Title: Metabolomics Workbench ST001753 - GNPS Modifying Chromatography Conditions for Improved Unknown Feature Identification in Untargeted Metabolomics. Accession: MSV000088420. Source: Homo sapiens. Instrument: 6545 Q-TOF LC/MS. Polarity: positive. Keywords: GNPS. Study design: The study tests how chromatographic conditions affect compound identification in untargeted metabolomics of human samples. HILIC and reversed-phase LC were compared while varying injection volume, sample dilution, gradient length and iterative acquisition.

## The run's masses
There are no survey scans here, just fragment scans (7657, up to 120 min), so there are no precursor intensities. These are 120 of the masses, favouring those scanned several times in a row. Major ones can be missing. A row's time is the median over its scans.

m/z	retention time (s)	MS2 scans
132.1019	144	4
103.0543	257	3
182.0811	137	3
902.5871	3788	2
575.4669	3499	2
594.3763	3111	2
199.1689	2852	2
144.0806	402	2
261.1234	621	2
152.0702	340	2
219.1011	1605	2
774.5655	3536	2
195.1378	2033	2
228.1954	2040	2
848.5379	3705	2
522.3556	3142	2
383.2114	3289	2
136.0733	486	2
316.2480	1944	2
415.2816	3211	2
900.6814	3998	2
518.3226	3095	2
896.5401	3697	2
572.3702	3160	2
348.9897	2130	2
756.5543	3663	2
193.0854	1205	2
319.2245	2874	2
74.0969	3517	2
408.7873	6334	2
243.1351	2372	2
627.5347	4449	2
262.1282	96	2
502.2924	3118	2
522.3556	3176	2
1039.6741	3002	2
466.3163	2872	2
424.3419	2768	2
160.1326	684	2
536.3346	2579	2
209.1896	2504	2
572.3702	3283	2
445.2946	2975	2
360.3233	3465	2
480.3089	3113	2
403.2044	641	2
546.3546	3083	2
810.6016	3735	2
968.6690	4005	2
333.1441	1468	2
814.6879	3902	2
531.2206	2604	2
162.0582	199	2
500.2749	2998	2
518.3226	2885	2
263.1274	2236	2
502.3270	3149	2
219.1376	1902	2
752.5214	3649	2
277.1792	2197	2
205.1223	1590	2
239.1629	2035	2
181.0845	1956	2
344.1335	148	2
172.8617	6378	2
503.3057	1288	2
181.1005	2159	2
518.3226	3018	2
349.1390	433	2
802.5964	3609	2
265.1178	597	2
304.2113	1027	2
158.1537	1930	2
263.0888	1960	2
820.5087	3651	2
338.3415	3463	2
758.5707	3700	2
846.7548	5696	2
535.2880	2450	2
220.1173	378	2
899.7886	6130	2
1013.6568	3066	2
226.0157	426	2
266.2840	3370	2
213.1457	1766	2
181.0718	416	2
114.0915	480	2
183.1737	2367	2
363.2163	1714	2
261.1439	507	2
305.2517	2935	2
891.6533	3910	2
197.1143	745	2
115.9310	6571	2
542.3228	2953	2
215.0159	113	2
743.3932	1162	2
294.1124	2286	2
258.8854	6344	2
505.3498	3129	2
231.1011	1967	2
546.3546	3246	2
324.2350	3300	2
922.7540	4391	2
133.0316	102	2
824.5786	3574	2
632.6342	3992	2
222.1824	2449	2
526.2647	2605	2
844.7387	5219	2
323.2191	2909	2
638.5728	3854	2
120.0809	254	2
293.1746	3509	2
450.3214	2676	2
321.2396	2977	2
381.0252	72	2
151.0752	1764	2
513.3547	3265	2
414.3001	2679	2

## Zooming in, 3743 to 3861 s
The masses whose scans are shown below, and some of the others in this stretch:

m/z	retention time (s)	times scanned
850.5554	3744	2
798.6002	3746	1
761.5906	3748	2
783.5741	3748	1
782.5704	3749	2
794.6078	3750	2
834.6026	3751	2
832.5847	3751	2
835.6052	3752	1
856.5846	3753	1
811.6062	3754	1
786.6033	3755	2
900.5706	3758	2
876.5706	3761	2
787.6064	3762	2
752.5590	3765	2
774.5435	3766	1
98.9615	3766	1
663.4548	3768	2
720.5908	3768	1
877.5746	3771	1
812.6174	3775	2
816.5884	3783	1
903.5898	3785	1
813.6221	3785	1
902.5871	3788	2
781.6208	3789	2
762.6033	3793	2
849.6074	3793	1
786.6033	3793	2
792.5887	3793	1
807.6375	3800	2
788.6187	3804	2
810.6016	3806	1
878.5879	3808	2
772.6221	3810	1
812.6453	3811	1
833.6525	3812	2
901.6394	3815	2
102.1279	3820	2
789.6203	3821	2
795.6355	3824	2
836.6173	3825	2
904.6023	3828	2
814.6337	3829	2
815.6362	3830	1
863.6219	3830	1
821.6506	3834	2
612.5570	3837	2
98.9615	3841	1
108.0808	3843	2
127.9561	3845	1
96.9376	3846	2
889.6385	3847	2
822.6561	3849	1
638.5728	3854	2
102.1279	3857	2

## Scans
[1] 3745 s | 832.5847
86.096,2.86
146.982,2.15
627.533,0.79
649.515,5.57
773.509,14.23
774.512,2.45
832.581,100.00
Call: Mass differences fit C3H9N to 773.509. Fragments with one fitting formula: 86.096 C5H12N+. Formula: undetermined. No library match. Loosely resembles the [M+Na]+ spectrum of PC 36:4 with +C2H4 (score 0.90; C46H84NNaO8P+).

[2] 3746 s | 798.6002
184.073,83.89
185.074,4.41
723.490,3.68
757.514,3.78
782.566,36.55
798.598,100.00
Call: Tentative composition C45H85NO8P+. Class: Glycerophospholipids. This scan alone may not settle the call.
Peaks: m/z 798.598 precursor; m/z 782.566 C44H81NO8P+ (loss of CH4); m/z 184.073 C5H15NO4P+

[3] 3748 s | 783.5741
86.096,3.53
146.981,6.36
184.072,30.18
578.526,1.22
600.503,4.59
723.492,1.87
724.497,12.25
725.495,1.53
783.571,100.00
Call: Tentative composition C42H82NNaO8P+. Class: Glycerophospholipids. What was isolated is the M+1 isotope of that ion.

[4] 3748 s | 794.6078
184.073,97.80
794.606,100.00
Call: C46H85NO7P+; most likely C46H84NO7P as [M+H]+. No structure assigned. Class: Glycerophospholipids.
Peaks: m/z 794.606 precursor; m/z 184.073 C5H15NO4P+

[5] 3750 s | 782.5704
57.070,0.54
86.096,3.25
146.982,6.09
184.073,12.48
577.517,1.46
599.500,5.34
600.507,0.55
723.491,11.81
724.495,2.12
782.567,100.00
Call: Ion formula C42H82NNaO8P+; adduct and structure open. Class: Glycerophospholipids.
Peaks: m/z 782.567 precursor; m/z 723.491 C39H73NaO8P+ (loss of C3H9N); m/z 146.982 C2H5NaO4P+; m/z 86.096 C5H12N+; m/z 57.070 C4H9+

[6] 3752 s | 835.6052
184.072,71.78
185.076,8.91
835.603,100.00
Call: Probably PC 40:6, C48H84NO8P, as [M+H]+. What was isolated is the M+1 isotope of that ion.

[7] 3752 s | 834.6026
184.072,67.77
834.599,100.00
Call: [M+H]+ of PC 40:6, C48H84NO8P (rule-based lipid annotation). Sum composition; the individual chains are not resolved.
Peaks: m/z 834.599 precursor; m/z 184.072 C5H15NO4P+

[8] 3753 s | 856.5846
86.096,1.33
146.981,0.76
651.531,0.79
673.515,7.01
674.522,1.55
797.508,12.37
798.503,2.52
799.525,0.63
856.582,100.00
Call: Appears at about the same time as scan 7, and the two masses fit one molecule, C48H84NO8P, as [M+H]+ there and [M+Na]+ here. The ion is then C48H84NNaO8P+.
Peaks: m/z 856.582 precursor; m/z 799.525 C45H77NaO8P+ (loss of C3H7N); m/z 798.503 C44H74NNaO8P+ (loss of C4H10); m/z 797.508 C45H75NaO8P+ (loss of C3H9N); m/z 674.522 C39H74NNaO4P+ (loss of C9H10O4); m/z 146.981 C2H5NaO4P+; m/z 86.096 C5H12N+

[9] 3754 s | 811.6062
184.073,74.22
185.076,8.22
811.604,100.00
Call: Probably PC 38:4, C46H84NO8P, as [M+H]+. What was isolated is the M+1 isotope of that ion.

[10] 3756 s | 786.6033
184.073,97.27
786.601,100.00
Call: Ion formula C44H85NO8P+; adduct and structure open. Class: Glycerophospholipids.
Peaks: m/z 786.601 precursor; m/z 184.073 C5H15NO4P+

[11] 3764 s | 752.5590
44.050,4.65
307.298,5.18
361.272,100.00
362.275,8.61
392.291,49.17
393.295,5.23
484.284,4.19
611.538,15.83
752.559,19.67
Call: [M+H]+ of PE O-38:5, C43H78NO7P.
Peaks: m/z 752.559 precursor; m/z 611.538 C41H71O3+ (loss of C2H8NO4P); m/z 484.284 C25H43NO6P+; m/z 392.291 C20H43NO4P+; m/z 361.272 C23H37O3+; m/z 307.298 C21H39O+; m/z 44.050 C2H6N+

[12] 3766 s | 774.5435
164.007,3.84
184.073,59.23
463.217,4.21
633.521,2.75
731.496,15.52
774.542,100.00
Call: Comes out with scan 11, and the two masses fit one molecule, C43H78NO7P, as [M+H]+ there and [M+Na]+ here. The ion is then C43H78NNaO7P+.
Peaks: m/z 774.542 precursor; m/z 731.496 C41H73NaO7P+ (loss of C2H5N)

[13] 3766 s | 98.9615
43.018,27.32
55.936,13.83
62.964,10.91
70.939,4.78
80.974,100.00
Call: Reads as inorganic or metal-containing ion.

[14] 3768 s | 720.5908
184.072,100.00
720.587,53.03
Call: [M+H]+ of PC O-32:0, C40H82NO7P.
Peaks: m/z 720.587 precursor; m/z 184.072 C5H15NO4P+

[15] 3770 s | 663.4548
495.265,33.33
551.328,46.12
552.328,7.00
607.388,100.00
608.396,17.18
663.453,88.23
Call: Level 3: C42H63O4P | [M+H]+ | Tris(2,4-di-tert-butylphenyl)phosphate or isomer | CC(C)(C)c1ccc(OP(=O)(Oc2ccc(C(C)(C)C)cc2C(C)(C)C)Oc2ccc(C(C)(C)C)cc2C(C)(C)C)c(C(C)(C)C)c1. Belongs to Organic acids and derivatives / Organic phosphoric acids and derivatives.
Peaks: m/z 663.453 precursor; m/z 608.396 C38H57O4P+•; m/z 607.388 C38H56O4P+ (loss of C4H8); m/z 551.328 C34H48O4P+ (loss of C8H16); m/z 495.265 C30H40O4P+ (loss of C12H24)

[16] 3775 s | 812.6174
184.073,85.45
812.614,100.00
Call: Fragments are those of a phosphatidylcholine. Mass fits PC 38:3, C46H86NO8P, as [M+H]+.
Peaks: m/z 812.614 precursor; m/z 184.073 C5H15NO4P+

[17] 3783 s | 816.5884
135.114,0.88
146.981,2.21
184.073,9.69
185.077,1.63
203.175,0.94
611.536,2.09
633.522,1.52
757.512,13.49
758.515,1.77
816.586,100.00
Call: Probably PC O-38:5, C46H84NO7P, as [M+Na]+.
Peaks: m/z 816.586 precursor; m/z 757.512 C43H75NaO7P+ (loss of C3H9N); m/z 146.981 C2H5NaO4P+

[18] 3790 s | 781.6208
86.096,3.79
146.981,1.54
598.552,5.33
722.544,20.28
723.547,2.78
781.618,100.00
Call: [M+Na]+ of SM 38:1;O2, C43H87N2O6P.
Peaks: m/z 781.618 precursor; m/z 722.544 C40H78NNaO6P+ (loss of C3H9N); m/z 146.981 C2H5NaO4P+; m/z 86.096 C5H12N+

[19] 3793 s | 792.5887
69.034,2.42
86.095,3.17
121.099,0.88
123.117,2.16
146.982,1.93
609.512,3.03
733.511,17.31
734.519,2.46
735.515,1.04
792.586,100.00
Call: Fragments with one fitting formula: 123.117 C9H15+, 86.095 C5H12N+, 69.034 C4H5O+. Formula: undetermined. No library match. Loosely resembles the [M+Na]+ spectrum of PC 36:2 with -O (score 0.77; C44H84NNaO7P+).

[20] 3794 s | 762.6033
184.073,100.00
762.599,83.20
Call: C42H85NO8P+; most likely C42H84NO8P as [M+H]+. No structure assigned. Class: Glycerophospholipids.
Peaks: m/z 762.599 precursor; m/z 184.073 C5H15NO4P+

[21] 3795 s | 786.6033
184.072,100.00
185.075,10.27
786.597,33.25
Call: PC 36:2, C44H84NO8P, [M+H]+; phosphatidylcholine by its class-specific fragments. Sum composition; the individual chains are not resolved.
Peaks: m/z 786.597 precursor; m/z 184.072 C5H15NO4P+

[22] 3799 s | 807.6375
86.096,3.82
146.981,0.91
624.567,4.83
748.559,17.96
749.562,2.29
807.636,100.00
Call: [M+Na]+ of SM 40:2;O2, C45H89N2O6P.
Peaks: m/z 807.636 precursor; m/z 748.559 C42H80NNaO6P+ (loss of C3H9N); m/z 146.981 C2H5NaO4P+; m/z 86.096 C5H12N+

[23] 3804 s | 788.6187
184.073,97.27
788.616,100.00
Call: C44H87NO8P+; most likely C44H86NO8P as [M+H]+. No structure assigned. Class: Glycerophospholipids.
Peaks: m/z 788.616 precursor; m/z 184.073 C5H15NO4P+

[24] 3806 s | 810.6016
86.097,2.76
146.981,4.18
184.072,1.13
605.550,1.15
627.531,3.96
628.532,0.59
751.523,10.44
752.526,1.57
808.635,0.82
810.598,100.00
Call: Comes out with scan 23, and together they fit one molecule, C44H86NO8P, as [M+H]+ there and [M+Na]+ here. The ion is then C44H86NNaO8P+.
Peaks: m/z 810.598 precursor; m/z 751.523 C41H77NaO8P+ (loss of C3H9N); m/z 146.981 C2H5NaO4P+; m/z 86.097 C5H12N+

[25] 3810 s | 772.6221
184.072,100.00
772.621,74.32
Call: [M+H]+ of PC O-36:2, C44H86NO7P.
Peaks: m/z 772.621 precursor; m/z 184.072 C5H15NO4P+

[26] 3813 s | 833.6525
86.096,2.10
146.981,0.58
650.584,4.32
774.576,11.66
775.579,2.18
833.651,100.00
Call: C47H91N2NaO6P+; most likely C47H91N2O6P as [M+Na]+. No structure assigned. Class: Sphingolipids.
Peaks: m/z 833.651 precursor; m/z 774.576 C44H82NNaO6P+ (loss of C3H9N); m/z 86.096 C5H12N+

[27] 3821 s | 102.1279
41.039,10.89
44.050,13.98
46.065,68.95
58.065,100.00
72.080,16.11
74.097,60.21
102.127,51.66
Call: Tentatively Triethylamine, CCN(CC)CC or a related isomer (C6H15N, [M+H]+). Class: Organonitrogen compounds.
Peaks: m/z 102.127 precursor; m/z 74.097 C4H12N+ (loss of C2H4); m/z 72.080 C4H10N+ (loss of C2H6); m/z 58.065 C3H8N+ (loss of C3H8); m/z 46.065 C2H8N+ (loss of C4H8); m/z 44.050 C2H6N+ (loss of C4H10); m/z 41.039 C3H5+
Structure candidates for C6H15N [M+H]+, most likely first: Triethylamine, CCN(CC)CC (48%); something else (52%)

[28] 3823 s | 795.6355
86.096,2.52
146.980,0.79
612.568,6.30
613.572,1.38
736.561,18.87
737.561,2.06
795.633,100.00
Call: C44H89N2NaO6P+; most likely C44H89N2O6P as [M+Na]+. No structure assigned. Class: Sphingolipids.
Peaks: m/z 795.633 precursor; m/z 736.561 C41H80NNaO6P+ (loss of C3H9N); m/z 86.096 C5H12N+

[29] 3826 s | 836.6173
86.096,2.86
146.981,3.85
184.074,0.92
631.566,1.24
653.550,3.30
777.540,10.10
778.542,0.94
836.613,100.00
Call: Tentative composition C46H88NNaO8P+. Class: Glycerophospholipids.
Peaks: m/z 836.613 precursor; m/z 777.540 C43H79NaO8P+ (loss of C3H9N); m/z 631.566 C41H75O4+; m/z 146.981 C2H5NaO4P+; m/z 86.096 C5H12N+

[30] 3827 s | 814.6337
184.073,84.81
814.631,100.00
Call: [M+H]+ of PC 38:2, C46H88NO8P (rule-based lipid annotation).
Peaks: m/z 814.631 precursor; m/z 184.073 C5H15NO4P+

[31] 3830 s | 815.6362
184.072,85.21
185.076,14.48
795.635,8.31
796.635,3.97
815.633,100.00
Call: [M+H]+ of PC 38:2, C46H88NO8P. What was isolated is the M+1 isotope of that ion.

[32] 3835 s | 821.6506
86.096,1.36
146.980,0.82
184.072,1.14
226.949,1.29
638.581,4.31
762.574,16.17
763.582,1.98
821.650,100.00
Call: Probably SM 41:2;O2, C46H91N2O6P, as [M+Na]+.
Peaks: m/z 821.650 precursor; m/z 762.574 C43H82NNaO6P+ (loss of C3H9N); m/z 638.581 C41H77NNaO2+ (loss of C5H14NO4P); m/z 86.096 C5H12N+

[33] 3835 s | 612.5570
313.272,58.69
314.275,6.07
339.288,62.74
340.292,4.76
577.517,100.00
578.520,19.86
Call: Fragments are those of a diacylglycerol. Mass fits DG 16:0_18:1, C37H70O5, as [M+NH4]+.
Peaks: m/z 577.517 C37H69O4+ (loss of H2O + NH3); m/z 339.288 C21H39O3+; m/z 313.272 C19H37O3+

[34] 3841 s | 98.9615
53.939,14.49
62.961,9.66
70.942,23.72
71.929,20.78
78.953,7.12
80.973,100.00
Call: Reads as inorganic or metal-containing ion.

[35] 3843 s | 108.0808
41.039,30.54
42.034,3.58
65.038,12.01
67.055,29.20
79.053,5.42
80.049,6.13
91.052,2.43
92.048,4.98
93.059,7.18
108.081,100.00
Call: C7H9N, seen as [M+H]+. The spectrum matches 2,6-Dimethylpyridine, Cc1cccc(C)n1 (MSI level 2). (Organoheterocyclic compounds / Pyridines and derivatives).
Peaks: m/z 108.081 precursor; m/z 80.049 C5H6N+ (loss of C2H4); m/z 79.053 C6H7+ (loss of CH3N); m/z 67.055 C5H7+ (loss of C2H3N); m/z 65.038 C5H5+ (loss of C2H5N); m/z 42.034 C2H4N+ (loss of C5H6); m/z 41.039 C3H5+ (loss of C4H5N)

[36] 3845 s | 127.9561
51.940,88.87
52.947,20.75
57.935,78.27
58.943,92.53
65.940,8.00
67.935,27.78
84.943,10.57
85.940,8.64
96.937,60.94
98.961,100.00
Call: Reads as inorganic or metal-containing ion.

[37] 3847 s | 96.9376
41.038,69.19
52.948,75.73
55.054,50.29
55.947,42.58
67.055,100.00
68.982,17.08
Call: Mass differences fit CO2 to 52.948. Formula: undetermined. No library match.

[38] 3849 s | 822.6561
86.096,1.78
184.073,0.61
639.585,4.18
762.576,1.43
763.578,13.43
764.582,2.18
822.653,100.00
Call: Mass differences fit C3H9N to 763.578. Fragments with one fitting formula: 86.096 C5H12N+. Formula: undetermined. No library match.

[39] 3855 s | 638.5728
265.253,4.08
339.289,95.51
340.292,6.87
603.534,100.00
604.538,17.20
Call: Level 3: DG 18:1_18:1 | C39H72O5 | [M+NH4]+.
Peaks: m/z 603.534 C39H71O4+ (loss of H2O + NH3); m/z 339.289 C21H39O3+; m/z 265.253 C18H33O+

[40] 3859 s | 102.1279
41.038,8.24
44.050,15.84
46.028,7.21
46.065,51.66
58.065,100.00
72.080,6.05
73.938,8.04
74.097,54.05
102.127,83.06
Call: Tentatively Triethylamine, CCN(CC)CC or a related isomer (C6H15N, [M+H]+). Class: Organonitrogen compounds.
Peaks: m/z 102.127 precursor; m/z 74.097 C4H12N+ (loss of C2H4); m/z 72.080 C4H10N+ (loss of C2H6); m/z 58.065 C3H8N+ (loss of C3H8); m/z 46.065 C2H8N+ (loss of C4H8); m/z 44.050 C2H6N+ (loss of C4H10); m/z 41.038 C3H5+
Structure candidates for C6H15N [M+H]+, most likely first: Triethylamine, CCN(CC)CC (48%); something else (52%)

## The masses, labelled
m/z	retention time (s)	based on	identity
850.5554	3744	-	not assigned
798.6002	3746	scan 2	tentatively C45H85NO8P+
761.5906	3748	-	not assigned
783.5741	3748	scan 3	perhaps an isotope peak of C42H82NNaO8P+
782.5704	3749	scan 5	C42H82NNaO8P+
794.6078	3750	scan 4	probably C46H84NO7P [M+H]+
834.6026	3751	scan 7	PC 40:6, C48H84NO8P [M+H]+
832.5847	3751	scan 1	not assigned
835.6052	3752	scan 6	perhaps an isotope peak of C48H85NO8P+
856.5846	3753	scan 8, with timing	probably [M+Na]+ of the molecule that gives 834.6026 (PC 40:6)
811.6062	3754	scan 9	perhaps an isotope peak of C46H85NO8P+
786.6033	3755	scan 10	C44H85NO8P+
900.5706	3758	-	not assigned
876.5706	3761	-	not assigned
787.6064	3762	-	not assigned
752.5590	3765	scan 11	PE O-38:5, C43H78NO7P [M+H]+
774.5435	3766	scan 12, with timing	probably [M+Na]+ of the molecule that gives 752.5590 (PE O-38:5)
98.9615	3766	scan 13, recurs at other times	probably an inorganic or metal-containing ion (perhaps background, or a peak's tail)
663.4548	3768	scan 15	tentatively Tris(2,4-di-tert-butylphenyl)phosphate or an isomer, C42H63O4P [M+H]+, usually a lab contaminant
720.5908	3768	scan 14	PC O-32:0, C40H82NO7P [M+H]+
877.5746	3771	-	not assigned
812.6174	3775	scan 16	PC 38:3, C46H86NO8P [M+H]+
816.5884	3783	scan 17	likely PC O-38:5, C46H84NO7P [M+Na]+
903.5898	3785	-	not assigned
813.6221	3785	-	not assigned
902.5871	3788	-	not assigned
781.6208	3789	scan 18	SM 38:1;O2, C43H87N2O6P [M+Na]+
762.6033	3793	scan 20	probably C42H84NO8P [M+H]+
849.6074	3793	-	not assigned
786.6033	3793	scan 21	PC 36:2, C44H84NO8P [M+H]+
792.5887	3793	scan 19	not assigned
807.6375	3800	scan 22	SM 40:2;O2, C45H89N2O6P [M+Na]+
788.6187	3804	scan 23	probably C44H86NO8P [M+H]+
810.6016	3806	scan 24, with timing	probably [M+Na]+ of the molecule that gives 788.6187 (C44H86NO8P)
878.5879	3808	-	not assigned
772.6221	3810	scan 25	PC O-36:2, C44H86NO7P [M+H]+
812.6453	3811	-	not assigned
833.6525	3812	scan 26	probably C47H91N2O6P [M+Na]+
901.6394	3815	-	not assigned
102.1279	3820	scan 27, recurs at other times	tentatively Triethylamine or an isomer, C6H15N [M+H]+, usually a lab contaminant (perhaps background, or a peak's tail)
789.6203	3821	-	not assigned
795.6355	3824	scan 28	probably C44H89N2O6P [M+Na]+
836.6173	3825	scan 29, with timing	probably [M+Na]+ of the molecule that gives 814.6337 (PC 38:2)
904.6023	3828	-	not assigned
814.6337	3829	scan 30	PC 38:2, C46H88NO8P [M+H]+
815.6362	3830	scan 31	perhaps an isotope peak of C46H89NO8P+
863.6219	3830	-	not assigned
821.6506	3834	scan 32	likely SM 41:2;O2, C46H91N2O6P [M+Na]+
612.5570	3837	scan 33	DG 16:0_18:1, C37H70O5 [M+NH4]+
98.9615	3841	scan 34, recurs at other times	probably an inorganic or metal-containing ion (perhaps background, or a peak's tail)
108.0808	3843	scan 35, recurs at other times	putatively 2,6-Dimethylpyridine, C7H9N [M+H]+, usually a lab contaminant (perhaps background, or a peak's tail)
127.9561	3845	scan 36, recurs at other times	probably an inorganic or metal-containing ion (perhaps background, or a peak's tail)
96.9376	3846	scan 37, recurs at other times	not assigned (perhaps background, or a peak's tail)
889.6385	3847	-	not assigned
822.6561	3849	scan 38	not assigned
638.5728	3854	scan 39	DG 18:1_18:1, C39H72O5 [M+NH4]+
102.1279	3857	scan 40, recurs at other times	tentatively Triethylamine or an isomer, C6H15N [M+H]+, usually a lab contaminant (perhaps background, or a peak's tail)

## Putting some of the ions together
- At 3751 s, 2 masses probably come from one molecule, PC 40:6 (C48H84NO8P): 834.6026 [M+H]+ and 856.5846 [M+Na]+.
- At 3765 s, 2 masses probably come from one molecule, PE O-38:5 (C43H78NO7P): 752.5590 [M+H]+ and 774.5435 [M+Na]+.
- At 3804 s, 2 masses probably come from one molecule, C44H86NO8P: 788.6187 [M+H]+ and 810.6016 [M+Na]+.
- At 3829 s, 2 masses probably come from one molecule, PC 38:2 (C46H88NO8P): 814.6337 [M+H]+ and 836.6173 [M+Na]+.